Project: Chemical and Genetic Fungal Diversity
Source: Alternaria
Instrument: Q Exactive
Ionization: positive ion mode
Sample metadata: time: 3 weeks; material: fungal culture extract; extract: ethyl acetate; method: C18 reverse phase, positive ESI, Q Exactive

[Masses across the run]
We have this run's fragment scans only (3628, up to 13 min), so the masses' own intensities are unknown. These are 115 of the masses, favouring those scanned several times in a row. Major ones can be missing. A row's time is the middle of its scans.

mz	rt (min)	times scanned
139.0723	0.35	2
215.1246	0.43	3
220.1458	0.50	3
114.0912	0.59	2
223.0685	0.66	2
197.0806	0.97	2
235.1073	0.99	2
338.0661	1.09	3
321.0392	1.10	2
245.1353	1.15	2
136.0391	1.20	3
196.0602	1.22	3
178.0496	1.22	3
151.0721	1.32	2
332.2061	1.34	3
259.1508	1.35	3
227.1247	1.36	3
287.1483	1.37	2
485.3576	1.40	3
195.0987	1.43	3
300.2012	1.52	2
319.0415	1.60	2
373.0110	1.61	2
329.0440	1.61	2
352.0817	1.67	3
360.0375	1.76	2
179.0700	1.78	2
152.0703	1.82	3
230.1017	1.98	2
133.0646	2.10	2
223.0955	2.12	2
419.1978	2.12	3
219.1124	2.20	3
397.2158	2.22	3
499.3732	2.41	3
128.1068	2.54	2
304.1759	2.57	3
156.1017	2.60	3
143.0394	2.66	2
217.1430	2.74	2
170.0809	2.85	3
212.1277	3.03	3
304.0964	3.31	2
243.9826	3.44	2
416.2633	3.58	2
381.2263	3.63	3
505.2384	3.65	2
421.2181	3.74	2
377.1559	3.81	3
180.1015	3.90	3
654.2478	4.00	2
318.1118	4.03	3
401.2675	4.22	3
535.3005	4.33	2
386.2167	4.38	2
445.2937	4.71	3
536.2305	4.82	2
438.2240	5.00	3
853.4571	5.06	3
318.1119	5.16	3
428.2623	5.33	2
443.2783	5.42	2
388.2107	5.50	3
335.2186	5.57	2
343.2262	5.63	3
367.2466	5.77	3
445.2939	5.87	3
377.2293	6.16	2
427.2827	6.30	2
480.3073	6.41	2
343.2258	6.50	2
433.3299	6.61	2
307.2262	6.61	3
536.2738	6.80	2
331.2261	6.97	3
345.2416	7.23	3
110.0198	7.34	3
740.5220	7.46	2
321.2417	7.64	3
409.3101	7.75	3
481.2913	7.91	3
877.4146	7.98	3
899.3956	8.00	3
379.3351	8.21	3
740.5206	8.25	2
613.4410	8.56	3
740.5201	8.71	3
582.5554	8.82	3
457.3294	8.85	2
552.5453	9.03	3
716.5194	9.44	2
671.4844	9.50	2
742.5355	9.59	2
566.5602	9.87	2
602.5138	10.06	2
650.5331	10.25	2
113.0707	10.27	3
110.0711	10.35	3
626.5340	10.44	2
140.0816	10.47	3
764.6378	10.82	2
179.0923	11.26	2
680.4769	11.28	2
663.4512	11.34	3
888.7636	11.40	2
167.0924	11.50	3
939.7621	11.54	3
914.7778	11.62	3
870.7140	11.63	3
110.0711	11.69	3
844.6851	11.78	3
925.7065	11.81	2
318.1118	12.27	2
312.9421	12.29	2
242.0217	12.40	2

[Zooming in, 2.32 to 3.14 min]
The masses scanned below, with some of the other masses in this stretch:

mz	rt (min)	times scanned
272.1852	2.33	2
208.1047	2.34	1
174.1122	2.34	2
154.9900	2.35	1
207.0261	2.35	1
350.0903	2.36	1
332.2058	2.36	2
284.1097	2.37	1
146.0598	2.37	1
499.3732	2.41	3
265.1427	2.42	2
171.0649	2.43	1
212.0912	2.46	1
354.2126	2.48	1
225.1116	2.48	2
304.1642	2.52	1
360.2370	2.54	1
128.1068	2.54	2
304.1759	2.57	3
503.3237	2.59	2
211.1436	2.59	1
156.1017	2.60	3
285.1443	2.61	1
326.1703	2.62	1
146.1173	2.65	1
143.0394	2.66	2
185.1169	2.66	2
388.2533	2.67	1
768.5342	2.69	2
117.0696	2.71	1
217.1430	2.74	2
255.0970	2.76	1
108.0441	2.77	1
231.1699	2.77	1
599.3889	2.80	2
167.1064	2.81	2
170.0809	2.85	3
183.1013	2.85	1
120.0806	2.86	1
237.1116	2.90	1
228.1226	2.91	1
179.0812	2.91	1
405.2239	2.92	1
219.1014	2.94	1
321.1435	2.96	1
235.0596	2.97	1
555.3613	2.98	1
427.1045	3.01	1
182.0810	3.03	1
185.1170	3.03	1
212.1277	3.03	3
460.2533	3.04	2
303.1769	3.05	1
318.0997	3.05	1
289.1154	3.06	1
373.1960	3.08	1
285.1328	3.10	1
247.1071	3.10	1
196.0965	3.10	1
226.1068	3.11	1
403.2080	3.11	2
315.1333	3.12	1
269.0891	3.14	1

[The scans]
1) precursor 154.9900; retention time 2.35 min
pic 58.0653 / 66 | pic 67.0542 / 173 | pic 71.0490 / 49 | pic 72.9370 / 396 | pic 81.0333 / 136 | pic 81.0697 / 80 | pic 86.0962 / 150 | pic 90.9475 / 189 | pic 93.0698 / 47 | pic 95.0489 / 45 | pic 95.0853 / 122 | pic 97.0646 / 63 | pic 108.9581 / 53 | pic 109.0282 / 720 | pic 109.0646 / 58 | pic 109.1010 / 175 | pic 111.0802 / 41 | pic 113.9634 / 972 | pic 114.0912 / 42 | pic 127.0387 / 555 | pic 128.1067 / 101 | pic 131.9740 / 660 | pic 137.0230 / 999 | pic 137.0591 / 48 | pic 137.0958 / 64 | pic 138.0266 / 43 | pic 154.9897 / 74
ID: Reads as iron adduct ion (FeC4H7N2O+).

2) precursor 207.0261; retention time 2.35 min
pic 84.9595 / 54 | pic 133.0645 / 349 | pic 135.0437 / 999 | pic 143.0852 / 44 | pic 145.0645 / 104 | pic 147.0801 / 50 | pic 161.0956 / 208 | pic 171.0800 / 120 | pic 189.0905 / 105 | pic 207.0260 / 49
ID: Tentative composition C8H8NaO5+. This ion alone may not settle the call.

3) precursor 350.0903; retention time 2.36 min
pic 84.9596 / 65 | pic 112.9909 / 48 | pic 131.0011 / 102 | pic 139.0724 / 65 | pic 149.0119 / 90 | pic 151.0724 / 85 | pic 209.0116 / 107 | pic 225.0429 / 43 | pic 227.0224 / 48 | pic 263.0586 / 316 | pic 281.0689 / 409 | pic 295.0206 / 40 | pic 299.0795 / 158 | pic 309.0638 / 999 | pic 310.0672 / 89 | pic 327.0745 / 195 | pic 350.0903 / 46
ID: Reads as metal adduct ion.

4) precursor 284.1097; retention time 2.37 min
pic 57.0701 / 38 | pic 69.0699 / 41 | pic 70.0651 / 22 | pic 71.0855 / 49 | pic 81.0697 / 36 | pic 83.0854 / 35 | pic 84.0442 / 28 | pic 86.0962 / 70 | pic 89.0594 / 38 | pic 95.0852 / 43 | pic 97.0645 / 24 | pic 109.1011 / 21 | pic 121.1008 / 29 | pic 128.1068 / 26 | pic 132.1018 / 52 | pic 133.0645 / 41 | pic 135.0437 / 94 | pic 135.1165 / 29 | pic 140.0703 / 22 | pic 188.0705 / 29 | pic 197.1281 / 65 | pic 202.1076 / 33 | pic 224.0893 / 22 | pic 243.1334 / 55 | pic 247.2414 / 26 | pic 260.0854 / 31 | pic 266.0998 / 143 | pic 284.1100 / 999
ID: C11H19NNaO6+; most likely C11H19NO6 as [M+Na]+. No structure assigned. This ion alone may not settle the call.
Annotated peaks:
  284.1100 = precursor
  266.0998 = C11H17NNaO5+ (H2O lost)
  224.0893 = C9H15NNaO4+ (C2H4O2 lost)
  202.1076 = C9H16NO4+ (C2H3NaO2 lost)
  188.0705 = C11H10NO2+
  140.0703 = C7H10NO2+ (C4H9NaO4 lost)
  135.1165 = C10H15+ (CH4NNaO6 lost)
  135.0437 = C8H7O2+
  133.0645 = C9H9O+
  132.1018 = C6H14NO2+ (C5H5NaO4 lost)
  128.1068 = C7H14NO+ (C4H5NaO5 lost)
  109.1011 = C8H13+ (C3H6NNaO6 lost)
  97.0645 = C6H9O+ (C5H10NNaO5 lost)
  95.0852 = C7H11+ (C4H8NNaO6 lost)
  89.0594 = C4H9O2+ (C7H10NNaO4 lost)
  86.0962 = C5H12N+ (C6H7NaO6 lost)
  84.0442 = C4H6NO+
  83.0854 = C6H11+
  81.0697 = C6H9+
  71.0855 = C5H11+
  70.0651 = C4H8N+
  69.0699 = C5H9+
  57.0701 = C4H9+

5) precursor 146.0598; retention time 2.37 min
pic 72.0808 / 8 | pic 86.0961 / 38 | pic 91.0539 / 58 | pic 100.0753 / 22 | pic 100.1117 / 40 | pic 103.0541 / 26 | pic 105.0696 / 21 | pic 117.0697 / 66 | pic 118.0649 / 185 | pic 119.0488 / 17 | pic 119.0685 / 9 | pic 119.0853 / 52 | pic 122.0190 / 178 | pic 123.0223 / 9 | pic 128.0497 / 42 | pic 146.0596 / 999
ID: Composition C9H8NO+; not identified further.

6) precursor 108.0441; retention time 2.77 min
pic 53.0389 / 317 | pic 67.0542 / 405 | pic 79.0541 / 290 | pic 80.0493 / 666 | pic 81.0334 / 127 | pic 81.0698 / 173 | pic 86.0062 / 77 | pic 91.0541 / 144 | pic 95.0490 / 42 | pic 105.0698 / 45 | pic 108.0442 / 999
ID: Composition C6H6NO+; not identified further.
Annotated peaks:
  108.0442 = precursor
  81.0334 = C5H5O+ (HCN lost)
  80.0493 = C5H6N+ (CO lost)
  53.0389 = C4H5+ (C2HNO lost)

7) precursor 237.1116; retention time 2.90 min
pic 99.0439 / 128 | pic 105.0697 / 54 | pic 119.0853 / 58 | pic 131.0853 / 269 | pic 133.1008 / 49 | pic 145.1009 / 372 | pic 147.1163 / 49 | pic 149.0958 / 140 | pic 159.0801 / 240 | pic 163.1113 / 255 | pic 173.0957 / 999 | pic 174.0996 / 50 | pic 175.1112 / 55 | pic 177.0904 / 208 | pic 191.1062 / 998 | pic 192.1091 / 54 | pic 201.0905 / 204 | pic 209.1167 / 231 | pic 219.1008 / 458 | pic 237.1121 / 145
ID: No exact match. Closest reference: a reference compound, CC(C(=O)O)=C1CCC2(C)CCC(=O)C(C)C2C1=O ([M+H]+ 265.1434), shifted by -28.0313 (-C2H4). That gives C13H16O4 ([M+H]+). The scaffold is a hypothesis.
Annotated peaks:
  237.1121 = precursor
  219.1008 = C13H15O3+ (H2O lost)
  209.1167 = C12H17O3+ (CO lost)
  201.0905 = C13H13O2+ (2 H2O lost)
  191.1062 = C12H15O2+ (CH2O2 lost)
  177.0904 = C11H13O2+ (C2H4O2 lost)
  175.1112 = C12H15O+ (CH2O3 lost)
  173.0957 = C12H13O+ (CH2O2 + H2O lost)
  163.1113 = C11H15O+ (C2H2O3 lost)
  159.0801 = C11H11O+ (C2H6O3 lost)
  149.0958 = C10H13O+ (C3H4O3 lost)
  147.1163 = C11H15+ (C2H2O4 lost)
  145.1009 = C11H13+ (C2H4O4 lost)
  133.1008 = C10H13+ (C3H4O4 lost)
  131.0853 = C10H11+ (C3H6O4 lost)
  119.0853 = C9H11+ (C4H6O4 lost)
  105.0697 = C8H9+ (C5H8O4 lost)

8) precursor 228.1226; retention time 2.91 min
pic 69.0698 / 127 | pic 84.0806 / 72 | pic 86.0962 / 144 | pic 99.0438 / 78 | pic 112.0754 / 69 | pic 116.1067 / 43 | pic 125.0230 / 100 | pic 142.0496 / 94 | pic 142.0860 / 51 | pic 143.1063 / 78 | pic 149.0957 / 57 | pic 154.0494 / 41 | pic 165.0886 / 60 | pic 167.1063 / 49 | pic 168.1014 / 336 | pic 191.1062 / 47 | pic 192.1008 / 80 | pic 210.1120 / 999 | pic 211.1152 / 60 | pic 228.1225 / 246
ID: C11H18NO4+; most likely C11H17NO4 as [M+H]+. No structure assigned.
Annotated peaks:
  228.1225 = precursor
  210.1120 = C11H16NO3+ (H2O lost)
  192.1008 = C11H14NO2+ (2 H2O lost)
  168.1014 = C9H14NO2+ (C2H4O2 lost)
  167.1063 = C10H15O2+ (CH3NO2 lost)
  154.0494 = C7H8NO3+ (C4H10O lost)
  149.0957 = C10H13O+ (CH5NO3 lost)
  143.1063 = C8H15O2+ (C3H3NO2 lost)
  142.0860 = C7H12NO2+ (C4H6O2 lost)
  142.0496 = C6H8NO3+ (C5H10O lost)
  125.0230 = C6H5O3+ (C5H13NO lost)
  116.1067 = C6H14NO+ (C5H4O3 lost)
  112.0754 = C6H10NO+ (C5H8O3 lost)
  99.0438 = C5H7O2+ (C6H11NO2 lost)
  86.0962 = C5H12N+ (C6H6O4 lost)
  84.0806 = C5H10N+ (C6H8O4 lost)
  69.0698 = C5H9+ (C6H9NO4 lost)

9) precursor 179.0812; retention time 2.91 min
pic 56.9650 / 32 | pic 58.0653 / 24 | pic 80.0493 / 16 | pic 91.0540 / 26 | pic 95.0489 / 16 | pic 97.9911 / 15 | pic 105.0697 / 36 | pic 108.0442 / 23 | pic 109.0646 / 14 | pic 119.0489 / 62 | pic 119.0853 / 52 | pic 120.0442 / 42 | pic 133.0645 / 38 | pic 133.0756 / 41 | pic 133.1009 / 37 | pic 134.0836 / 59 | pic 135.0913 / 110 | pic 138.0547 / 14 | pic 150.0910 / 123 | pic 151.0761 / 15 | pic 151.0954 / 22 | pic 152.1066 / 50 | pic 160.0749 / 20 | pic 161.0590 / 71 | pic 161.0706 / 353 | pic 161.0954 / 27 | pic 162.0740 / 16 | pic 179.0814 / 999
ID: Composition C9H11N2O2+; not identified further.
Annotated peaks:
  179.0814 = precursor
  161.0706 = C9H9N2O+ (H2O lost)
  138.0547 = C7H8NO2+ (C2H3N lost)
  135.0913 = C8H11N2+ (CO2 lost)
  134.0836 = C8H10N2+•
  133.0756 = C8H9N2+ (CH2O2 lost)
  120.0442 = C7H6NO+ (C2H5NO lost)
  119.0489 = C8H7O+ (CH4N2O lost)
  109.0646 = C7H9O+ (C2H2N2O lost)
  108.0442 = C6H6NO+ (C3H5NO lost)
  105.0697 = C8H9+ (CH2N2O2 lost)
  95.0489 = C6H7O+ (C3H4N2O lost)
  91.0540 = C7H7+ (C2H4N2O2 lost)
  80.0493 = C5H6N+ (C4H5NO2 lost)
  58.0653 = C3H8N+ (C6H3NO2 lost)

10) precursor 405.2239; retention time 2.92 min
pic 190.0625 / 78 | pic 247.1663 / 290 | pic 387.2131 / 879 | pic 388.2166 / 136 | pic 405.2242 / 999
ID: C21H34NaO6+; most likely C21H34O6 as [M+Na]+. No structure assigned. Likely class: Prenol lipids.
Annotated peaks:
  405.2242 = precursor
  387.2131 = C21H32NaO5+ (H2O lost)
  247.1663 = C14H24NaO2+ (C7H10O4 lost)

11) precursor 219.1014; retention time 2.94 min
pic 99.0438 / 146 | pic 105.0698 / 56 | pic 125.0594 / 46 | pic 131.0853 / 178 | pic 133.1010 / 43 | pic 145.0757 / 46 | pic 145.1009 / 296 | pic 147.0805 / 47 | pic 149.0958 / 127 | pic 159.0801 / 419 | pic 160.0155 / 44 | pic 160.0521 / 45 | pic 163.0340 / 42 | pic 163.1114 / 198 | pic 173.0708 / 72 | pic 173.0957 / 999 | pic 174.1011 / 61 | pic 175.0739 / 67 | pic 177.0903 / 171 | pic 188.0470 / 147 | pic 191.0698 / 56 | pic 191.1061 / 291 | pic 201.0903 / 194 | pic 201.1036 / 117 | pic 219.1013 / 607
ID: Appears at about the same time as scan 7, and together they fit one molecule, C13H16O4, as [M+H]+ there and [M+H-H2O]+ here. That would make the ion C13H15O3+.
Annotated peaks:
  219.1013 = precursor
  201.0903 = C13H13O2+ (H2O lost)
  191.1061 = C12H15O2+ (CO lost)
  191.0698 = C11H11O3+ (C2H4 lost)
  177.0903 = C11H13O2+ (C2H2O lost)
  173.0957 = C12H13O+ (CH2O2 lost)
  163.1114 = C11H15O+ (C2O2 lost)
  159.0801 = C11H11O+ (C2H4O2 lost)
  149.0958 = C10H13O+ (C3H2O2 lost)
  147.0805 = C10H11O+ (C3H4O2 lost)
  145.1009 = C11H13+ (C2H2O3 lost)
  133.1010 = C10H13+ (C3H2O3 lost)
  131.0853 = C10H11+ (C3H4O3 lost)
  125.0594 = C7H9O2+ (C6H6O lost)
  105.0698 = C8H9+ (C5H6O3 lost)
  99.0438 = C5H7O2+ (C8H8O lost)

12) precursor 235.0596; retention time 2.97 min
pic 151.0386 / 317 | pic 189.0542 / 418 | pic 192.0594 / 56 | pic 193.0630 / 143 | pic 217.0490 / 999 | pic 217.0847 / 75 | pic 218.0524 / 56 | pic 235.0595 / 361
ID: C12H11O5+; most likely C12H10O5 as [M+H]+. No structure assigned.
Annotated peaks:
  235.0595 = precursor
  217.0490 = C12H9O4+ (H2O lost)
  189.0542 = C11H9O3+ (CH2O2 lost)
  151.0386 = C8H7O3+ (C4H4O2 lost)
Ranked candidates for C12H10O5 [M+H]+:
  6-(2,4-dihydroxy-6-methylphenyl)-4-hydroxypyran-2-one, Cc1cc(O)cc(O)c1-c1cc(O)cc(=O)o1, p=0.37
  3-acetyl-4,7-dihydroxy-5-methylchromen-2-one, CC(=O)c1c(O)c2c(C)cc(O)cc2oc1=O, p=0.12
  6-[(3,5-dihydroxyphenyl)methyl]-4-hydroxypyran-2-one, O=c1cc(O)cc(Cc2cc(O)cc(O)c2)o1, p=0.03
  something else, p=0.48

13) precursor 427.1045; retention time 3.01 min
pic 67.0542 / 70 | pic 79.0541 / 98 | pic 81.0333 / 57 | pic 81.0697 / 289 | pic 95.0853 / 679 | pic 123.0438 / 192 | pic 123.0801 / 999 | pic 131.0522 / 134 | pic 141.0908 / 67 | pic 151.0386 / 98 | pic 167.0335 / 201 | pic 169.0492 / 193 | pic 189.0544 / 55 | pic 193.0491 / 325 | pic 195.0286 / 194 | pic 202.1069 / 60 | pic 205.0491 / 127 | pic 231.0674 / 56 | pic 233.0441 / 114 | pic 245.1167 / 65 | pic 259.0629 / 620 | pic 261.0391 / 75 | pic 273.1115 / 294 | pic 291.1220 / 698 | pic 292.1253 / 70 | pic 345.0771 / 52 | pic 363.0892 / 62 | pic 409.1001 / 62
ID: C19H23O9S+; most likely C19H22O9S as [M+H]+. No structure assigned.
Annotated peaks:
  363.0892 = C18H19O6S+ (CH2O2 + H2O lost)
  291.1220 = C16H19O5+ (C3H4O4S lost)
  273.1115 = C16H17O4+ (C3H6O5S lost)
  261.0391 = C13H9O6+ (C6H14O3S lost)
  259.0629 = C11H15O5S+ (C8H8O4 lost)
  245.1167 = C15H17O3+ (C4H6O6S lost)
  233.0441 = C12H9O5+ (C7H14O4S lost)
  231.0674 = C10H15O4S+ (C9H8O5 lost)
  205.0491 = C11H9O4+
  195.0286 = C9H7O5+
  193.0491 = C10H9O4+
  189.0544 = C11H9O3+
  169.0492 = C8H9O4+
  167.0335 = C8H7O4+
  151.0386 = C8H7O3+
  141.0908 = C8H13O2+
  131.0522 = C6H11OS+
  123.0801 = C8H11O+
  123.0438 = C7H7O2+
  95.0853 = C7H11+
  81.0697 = C6H9+
  81.0333 = C5H5O+
  79.0541 = C6H7+
  67.0542 = C5H7+
Ranked candidates for C19H22O9S [M+H]+:
  CC1CCCC(S(=O)CC(=O)C(=O)O)CC(=O)c2c(O)cc(O)cc2CC(=O)O1 (in silico), p=0.07
  Cyclosulfoxicurvularin, CC1CCCC2C(C(=O)c3c(O)cc(O)cc3CC(=O)O1)C(O)(C(=O)O)C[S+]2[O-], p=0.05
  something else, p=0.88

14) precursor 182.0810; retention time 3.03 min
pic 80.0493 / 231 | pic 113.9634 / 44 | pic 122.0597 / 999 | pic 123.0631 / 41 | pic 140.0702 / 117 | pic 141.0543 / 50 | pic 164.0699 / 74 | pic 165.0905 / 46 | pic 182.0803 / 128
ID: C9H12NO3+; most likely C9H11NO3 as [M+H]+. No structure assigned.
Annotated peaks:
  182.0803 = precursor
  164.0699 = C9H10NO2+ (H2O lost)
  141.0543 = C7H9O3+ (C2H3N lost)
  140.0702 = C7H10NO2+ (C2H2O lost)
  122.0597 = C7H8NO+ (C2H4O2 lost)
  80.0493 = C5H6N+ (C4H6O3 lost)

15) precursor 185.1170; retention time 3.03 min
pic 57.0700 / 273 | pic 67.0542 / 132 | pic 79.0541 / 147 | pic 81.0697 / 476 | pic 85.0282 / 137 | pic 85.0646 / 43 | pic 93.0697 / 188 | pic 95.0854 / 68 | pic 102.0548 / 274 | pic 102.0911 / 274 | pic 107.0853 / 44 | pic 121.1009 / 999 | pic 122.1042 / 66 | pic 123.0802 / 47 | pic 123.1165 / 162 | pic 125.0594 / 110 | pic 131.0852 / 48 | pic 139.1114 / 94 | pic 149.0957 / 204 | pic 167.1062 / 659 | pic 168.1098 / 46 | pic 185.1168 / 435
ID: C10H17O3+; most likely C10H16O3 as [M+H]+. No structure assigned.
Annotated peaks:
  185.1168 = precursor
  167.1062 = C10H15O2+ (H2O lost)
  149.0957 = C10H13O+ (2 H2O lost)
  139.1114 = C9H15O+ (CH2O2 lost)
  131.0852 = C10H11+ (3 H2O lost)
  125.0594 = C7H9O2+ (C3H8O lost)
  123.1165 = C9H15+ (CH2O3 lost)
  123.0802 = C8H11O+ (C2H6O2 lost)
  107.0853 = C8H11+ (C2H6O3 lost)
  95.0854 = C7H11+ (C3H6O3 lost)
  93.0697 = C7H9+ (C3H8O3 lost)
  85.0646 = C5H9O+ (C5H8O2 lost)
  85.0282 = C4H5O2+ (C6H12O lost)
  81.0697 = C6H9+ (C4H8O3 lost)
  79.0541 = C6H7+ (C4H10O3 lost)
  67.0542 = C5H7+ (C5H10O3 lost)
  57.0700 = C4H9+ (C6H8O3 lost)

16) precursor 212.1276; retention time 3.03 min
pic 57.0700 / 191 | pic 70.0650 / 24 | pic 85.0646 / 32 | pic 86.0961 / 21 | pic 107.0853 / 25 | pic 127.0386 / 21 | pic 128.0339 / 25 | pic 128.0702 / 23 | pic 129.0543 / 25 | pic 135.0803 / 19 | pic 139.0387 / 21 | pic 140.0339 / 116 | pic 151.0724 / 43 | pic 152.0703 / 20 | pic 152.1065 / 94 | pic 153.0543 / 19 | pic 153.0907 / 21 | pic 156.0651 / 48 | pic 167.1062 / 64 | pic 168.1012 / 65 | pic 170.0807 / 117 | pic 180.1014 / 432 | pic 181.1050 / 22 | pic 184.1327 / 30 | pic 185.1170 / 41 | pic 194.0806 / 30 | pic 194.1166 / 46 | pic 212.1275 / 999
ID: Composition C11H18NO3+; not identified further.
Annotated peaks:
  212.1275 = precursor
  194.1166 = C11H16NO2+ (H2O lost)
  185.1170 = C10H17O3+ (HCN lost)
  184.1327 = C10H18NO2+ (CO lost)
  180.1014 = C10H14NO2+ (CH4O lost)
  170.0807 = C8H12NO3+ (C3H6 lost)
  168.1012 = C9H14NO2+ (C2H4O lost)
  167.1062 = C10H15O2+ (CH3NO lost)
  156.0651 = C7H10NO3+ (C4H8 lost)
  153.0907 = C9H13O2+ (C2H5NO lost)
  153.0543 = C8H9O3+ (C3H9N lost)
  152.1065 = C9H14NO+ (C2H4O2 lost)
  152.0703 = C8H10NO2+ (C3H8O lost)
  140.0339 = C6H6NO3+ (C5H12 lost)
  139.0387 = C7H7O3+ (C4H11N lost)
  135.0803 = C9H11O+ (C2H7NO2 lost)
  129.0543 = C6H9O3+ (C5H9N lost)
  128.0702 = C6H10NO2+ (C5H8O lost)
  128.0339 = C5H6NO3+ (C6H12 lost)
  127.0386 = C6H7O3+ (C5H11N lost)
  107.0853 = C8H11+ (C3H7NO3 lost)
  86.0961 = C5H12N+ (C6H6O3 lost)
  85.0646 = C5H9O+ (C6H9NO2 lost)
  70.0650 = C4H8N+ (C7H10O3 lost)
  57.0700 = C4H9+ (C7H9NO3 lost)

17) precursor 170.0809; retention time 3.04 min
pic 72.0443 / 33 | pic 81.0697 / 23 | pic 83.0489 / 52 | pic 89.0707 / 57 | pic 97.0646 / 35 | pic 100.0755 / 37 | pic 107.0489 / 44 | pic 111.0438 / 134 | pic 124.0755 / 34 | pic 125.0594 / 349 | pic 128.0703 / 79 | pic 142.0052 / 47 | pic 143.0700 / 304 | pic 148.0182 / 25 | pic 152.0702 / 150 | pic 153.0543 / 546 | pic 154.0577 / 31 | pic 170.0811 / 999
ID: Composition C8H12NO3+; not identified further.
Annotated peaks:
  170.0811 = precursor
  153.0543 = C8H9O3+ (NH3 lost)
  152.0702 = C8H10NO2+ (H2O lost)
  143.0700 = C7H11O3+ (HCN lost)
  128.0703 = C6H10NO2+ (C2H2O lost)
  125.0594 = C7H9O2+ (CH3NO lost)
  124.0755 = C7H10NO+ (CH2O2 lost)
  111.0438 = C6H7O2+ (C2H5NO lost)
  107.0489 = C7H7O+ (CH5NO2 lost)
  100.0755 = C5H10NO+ (C3H2O2 lost)
  97.0646 = C6H9O+ (C2H3NO2 lost)
  83.0489 = C5H7O+ (C3H5NO2 lost)
  81.0697 = C6H9+ (C2H3NO3 lost)
  72.0443 = C3H6NO+ (C5H6O2 lost)

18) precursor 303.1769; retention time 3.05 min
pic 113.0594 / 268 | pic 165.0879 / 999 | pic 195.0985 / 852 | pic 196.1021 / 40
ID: Composition C11H23N6O4+; not identified further.
Annotated peaks:
  165.0879 = C6H9N6+
  113.0594 = C6H9O2+ (C5H14N6O2 lost)

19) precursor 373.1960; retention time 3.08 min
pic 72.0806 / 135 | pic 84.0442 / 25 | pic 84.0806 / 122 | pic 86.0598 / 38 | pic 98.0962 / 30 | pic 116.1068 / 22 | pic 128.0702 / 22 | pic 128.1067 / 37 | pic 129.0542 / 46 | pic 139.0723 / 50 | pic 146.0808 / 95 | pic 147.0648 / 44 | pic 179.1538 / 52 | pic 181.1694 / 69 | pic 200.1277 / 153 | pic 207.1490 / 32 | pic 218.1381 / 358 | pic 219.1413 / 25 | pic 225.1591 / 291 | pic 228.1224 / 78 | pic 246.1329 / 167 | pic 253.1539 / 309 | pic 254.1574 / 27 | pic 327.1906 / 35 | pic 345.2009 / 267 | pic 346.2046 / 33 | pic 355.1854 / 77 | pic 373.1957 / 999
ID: C17H29N2O7+; most likely C17H28N2O7 as [M+H]+. No structure assigned.
Annotated peaks:
  373.1957 = precursor
  355.1854 = C17H27N2O6+ (H2O lost)
  345.2009 = C16H29N2O6+ (CO lost)
  327.1906 = C16H27N2O5+ (CH2O2 lost)
  253.1539 = C13H21N2O3+ (C4H8O4 lost)
  246.1329 = C11H20NO5+ (C6H9NO2 lost)
  228.1224 = C11H18NO4+ (C6H11NO3 lost)
  225.1591 = C12H21N2O2+ (C5H8O5 lost)
  218.1381 = C10H20NO4+ (C7H9NO3 lost)
  207.1490 = C12H19N2O+ (C5H10O6 lost)
  200.1277 = C10H18NO3+ (C7H11NO4 lost)
  181.1694 = C11H21N2+ (C6H8O7 lost)
  179.1538 = C11H19N2+ (C6H10O7 lost)
  147.0648 = C6H11O4+
  146.0808 = C6H12NO3+
  129.0542 = C6H9O3+
  128.1067 = C7H14NO+
  128.0702 = C6H10NO2+
  116.1068 = C6H14NO+
  98.0962 = C6H12N+
  86.0598 = C4H8NO+
  84.0806 = C5H10N+
  84.0442 = C4H6NO+
  72.0806 = C4H10N+

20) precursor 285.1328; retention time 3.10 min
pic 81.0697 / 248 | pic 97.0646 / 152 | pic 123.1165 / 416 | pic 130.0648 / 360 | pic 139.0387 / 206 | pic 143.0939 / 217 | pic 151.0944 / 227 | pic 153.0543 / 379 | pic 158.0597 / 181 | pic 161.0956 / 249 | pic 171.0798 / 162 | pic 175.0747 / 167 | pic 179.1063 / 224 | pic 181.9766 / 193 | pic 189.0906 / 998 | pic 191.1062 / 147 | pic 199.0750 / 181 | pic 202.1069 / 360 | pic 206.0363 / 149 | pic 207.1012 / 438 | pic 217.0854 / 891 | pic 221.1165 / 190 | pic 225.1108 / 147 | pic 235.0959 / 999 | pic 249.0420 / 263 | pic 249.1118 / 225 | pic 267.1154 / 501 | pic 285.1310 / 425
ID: C14H21O6+; most likely C14H20O6 as [M+H]+. No structure assigned.
Annotated peaks:
  285.1310 = precursor
  249.1118 = C14H17O4+ (2 H2O lost)
  235.0959 = C13H15O4+
  225.1108 = C12H17O4+ (C2H4O2 lost)
  221.1165 = C13H17O3+ (CH2O2 + H2O lost)
  217.0854 = C13H13O3+
  207.1012 = C12H15O3+ (C2H6O3 lost)
  199.0750 = C13H11O2+
  191.1062 = C12H15O2+ (C2H6O4 lost)
  189.0906 = C12H13O2+
  179.1063 = C11H15O2+ (C3H6O4 lost)
  175.0747 = C11H11O2+
  171.0798 = C12H11O+
  161.0956 = C11H13O+ (C3H8O5 lost)
  153.0543 = C8H9O3+ (C6H12O3 lost)
  139.0387 = C7H7O3+ (C7H14O3 lost)
  123.1165 = C9H15+ (C5H6O6 lost)
  97.0646 = C6H9O+ (C8H12O5 lost)
  81.0697 = C6H9+

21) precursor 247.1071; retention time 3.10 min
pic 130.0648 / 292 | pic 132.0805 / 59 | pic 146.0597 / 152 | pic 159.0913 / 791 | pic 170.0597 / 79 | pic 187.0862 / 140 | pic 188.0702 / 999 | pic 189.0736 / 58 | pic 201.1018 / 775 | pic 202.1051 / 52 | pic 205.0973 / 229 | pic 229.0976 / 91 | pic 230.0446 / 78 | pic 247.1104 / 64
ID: Neutral formula C13H14N2O3 ([M+H]+); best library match N-Acetyltryptophan, SMILES CC(O)=NC(Cc1c[nH]c2ccccc12)C(=O)O.
Annotated peaks:
  229.0976 = C13H13N2O2+ (H2O lost)
  205.0973 = C11H13N2O2+ (C2H2O lost)
  201.1018 = C12H13N2O+ (CH2O2 lost)
  188.0702 = C11H10NO2+ (piece *C(Cc1c[nH]c2ccccc12)C(=O)O)
  187.0862 = C11H11N2O+ (C2H4O2 lost)
  170.0597 = C11H8NO+ (C2H7NO2 lost)
  159.0913 = C10H11N2+ tryptophan immonium
  146.0597 = C9H8NO+ (C4H7NO2 lost)
  132.0805 = C9H10N+ (piece *Cc1c[nH]c2ccccc12)
  130.0648 = C9H8N+ indolylmethyl (quinolinium)

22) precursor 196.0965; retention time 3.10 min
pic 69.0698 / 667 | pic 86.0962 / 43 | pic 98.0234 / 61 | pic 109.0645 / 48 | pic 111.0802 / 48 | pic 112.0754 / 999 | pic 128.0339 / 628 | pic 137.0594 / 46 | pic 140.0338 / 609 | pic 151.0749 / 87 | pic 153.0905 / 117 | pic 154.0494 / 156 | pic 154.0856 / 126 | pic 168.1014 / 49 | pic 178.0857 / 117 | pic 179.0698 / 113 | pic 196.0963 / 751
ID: Composition C10H14NO3+; not identified further.
Annotated peaks:
  196.0963 = precursor
  179.0698 = C10H11O3+ (NH3 lost)
  178.0857 = C10H12NO2+ (H2O lost)
  168.1014 = C9H14NO2+ (CO lost)
  154.0856 = C8H12NO2+ (C2H2O lost)
  154.0494 = C7H8NO3+ (C3H6 lost)
  153.0905 = C9H13O2+ (HNCO lost)
  151.0749 = C9H11O2+ (CH3NO lost)
  140.0338 = C6H6NO3+ (C4H8 lost)
  137.0594 = C8H9O2+ (C2H5NO lost)
  128.0339 = C5H6NO3+ (C5H8 lost)
  112.0754 = C6H10NO+ (C4H4O2 lost)
  111.0802 = C7H11O+ (C3H3NO2 lost)
  109.0645 = C7H9O+ (C3H5NO2 lost)
  98.0234 = C4H4NO2+ (C6H10O lost)
  69.0698 = C5H9+ (C5H5NO3 lost)

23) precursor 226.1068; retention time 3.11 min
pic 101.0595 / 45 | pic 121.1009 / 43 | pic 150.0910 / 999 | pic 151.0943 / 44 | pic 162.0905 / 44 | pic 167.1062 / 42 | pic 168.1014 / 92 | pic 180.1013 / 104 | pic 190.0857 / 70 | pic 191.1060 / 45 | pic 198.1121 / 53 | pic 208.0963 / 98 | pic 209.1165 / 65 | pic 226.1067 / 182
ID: C11H16NO4+; most likely C11H15NO4 as [M+H]+. No structure assigned.
Annotated peaks:
  226.1067 = precursor
  208.0963 = C11H14NO3+ (H2O lost)
  198.1121 = C10H16NO3+ (CO lost)
  190.0857 = C11H12NO2+ (2 H2O lost)
  180.1013 = C10H14NO2+ (CH2O2 lost)
  168.1014 = C9H14NO2+ (C2H2O2 lost)
  167.1062 = C10H15O2+ (CHNO2 lost)
  162.0905 = C10H12NO+ (CH2O2 + H2O lost)
  150.0910 = C9H12NO+ (C2H4O3 lost)
  101.0595 = C5H9O2+ (C6H7NO2 lost)

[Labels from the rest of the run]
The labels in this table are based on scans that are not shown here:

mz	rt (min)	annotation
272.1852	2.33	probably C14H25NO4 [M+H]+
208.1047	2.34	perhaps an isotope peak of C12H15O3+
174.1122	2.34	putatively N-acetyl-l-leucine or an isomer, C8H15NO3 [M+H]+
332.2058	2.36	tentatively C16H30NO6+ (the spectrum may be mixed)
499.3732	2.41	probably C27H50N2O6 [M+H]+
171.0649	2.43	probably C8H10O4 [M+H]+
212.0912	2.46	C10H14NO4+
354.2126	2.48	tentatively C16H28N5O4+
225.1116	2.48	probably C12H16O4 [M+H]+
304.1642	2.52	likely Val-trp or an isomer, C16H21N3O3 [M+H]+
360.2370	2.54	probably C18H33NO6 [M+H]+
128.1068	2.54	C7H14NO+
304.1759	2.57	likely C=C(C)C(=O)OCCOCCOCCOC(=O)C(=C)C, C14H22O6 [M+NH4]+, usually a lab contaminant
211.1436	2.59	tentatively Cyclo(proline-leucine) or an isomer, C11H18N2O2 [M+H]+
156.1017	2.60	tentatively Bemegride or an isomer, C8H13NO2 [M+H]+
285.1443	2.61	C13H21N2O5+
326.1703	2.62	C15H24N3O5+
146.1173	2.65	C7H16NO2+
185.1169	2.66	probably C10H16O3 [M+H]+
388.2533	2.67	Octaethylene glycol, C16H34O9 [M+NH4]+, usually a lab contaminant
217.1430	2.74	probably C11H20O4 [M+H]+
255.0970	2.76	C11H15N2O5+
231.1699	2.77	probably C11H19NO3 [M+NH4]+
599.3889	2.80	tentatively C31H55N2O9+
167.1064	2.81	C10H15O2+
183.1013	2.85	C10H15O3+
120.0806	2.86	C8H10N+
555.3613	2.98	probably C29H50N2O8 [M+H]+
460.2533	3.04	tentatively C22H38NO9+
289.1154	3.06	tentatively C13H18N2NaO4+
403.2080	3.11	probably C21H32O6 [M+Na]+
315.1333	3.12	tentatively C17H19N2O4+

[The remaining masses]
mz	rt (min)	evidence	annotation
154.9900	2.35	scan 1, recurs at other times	probably an iron adduct ion (perhaps background, or a peak's tail)
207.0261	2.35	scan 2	tentatively C8H8NaO5+
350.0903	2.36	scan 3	probably a metal adduct ion
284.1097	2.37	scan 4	probably C11H19NO6 [M+Na]+
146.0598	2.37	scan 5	probably C9H8NO+
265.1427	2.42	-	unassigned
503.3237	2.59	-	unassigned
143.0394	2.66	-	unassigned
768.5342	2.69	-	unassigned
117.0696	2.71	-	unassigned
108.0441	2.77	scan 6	C6H6NO+
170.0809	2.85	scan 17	C8H12NO3+
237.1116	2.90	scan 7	probably C13H16O4 [M+H]+
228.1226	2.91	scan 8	probably C11H17NO4 [M+H]+
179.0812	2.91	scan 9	C9H11N2O2+
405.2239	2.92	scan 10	probably C21H34O6 [M+Na]+
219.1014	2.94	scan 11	C13H15O3+
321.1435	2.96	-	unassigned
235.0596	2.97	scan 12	probably C12H10O5 [M+H]+
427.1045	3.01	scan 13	probably C19H22O9S [M+H]+
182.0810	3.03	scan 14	probably C9H11NO3 [M+H]+
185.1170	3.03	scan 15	probably C10H16O3 [M+H]+
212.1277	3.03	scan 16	C11H18NO3+
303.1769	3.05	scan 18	C11H23N6O4+
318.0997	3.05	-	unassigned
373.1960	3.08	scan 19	probably C17H28N2O7 [M+H]+
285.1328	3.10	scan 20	probably C14H20O6 [M+H]+
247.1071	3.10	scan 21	putatively N-Acetyltryptophan, C13H14N2O3 [M+H]+
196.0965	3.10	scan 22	C10H14NO3+
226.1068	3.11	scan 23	probably C11H15NO4 [M+H]+
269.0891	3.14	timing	probably [M+Na]+ of the molecule that gives 247.1071 (putatively N-Acetyltryptophan)

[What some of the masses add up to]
- At 3.10 min, 2 masses probably come from one molecule, putatively N-Acetyltryptophan (C13H14N2O3): 247.1071 [M+H]+ and 269.0891 [M+Na]+.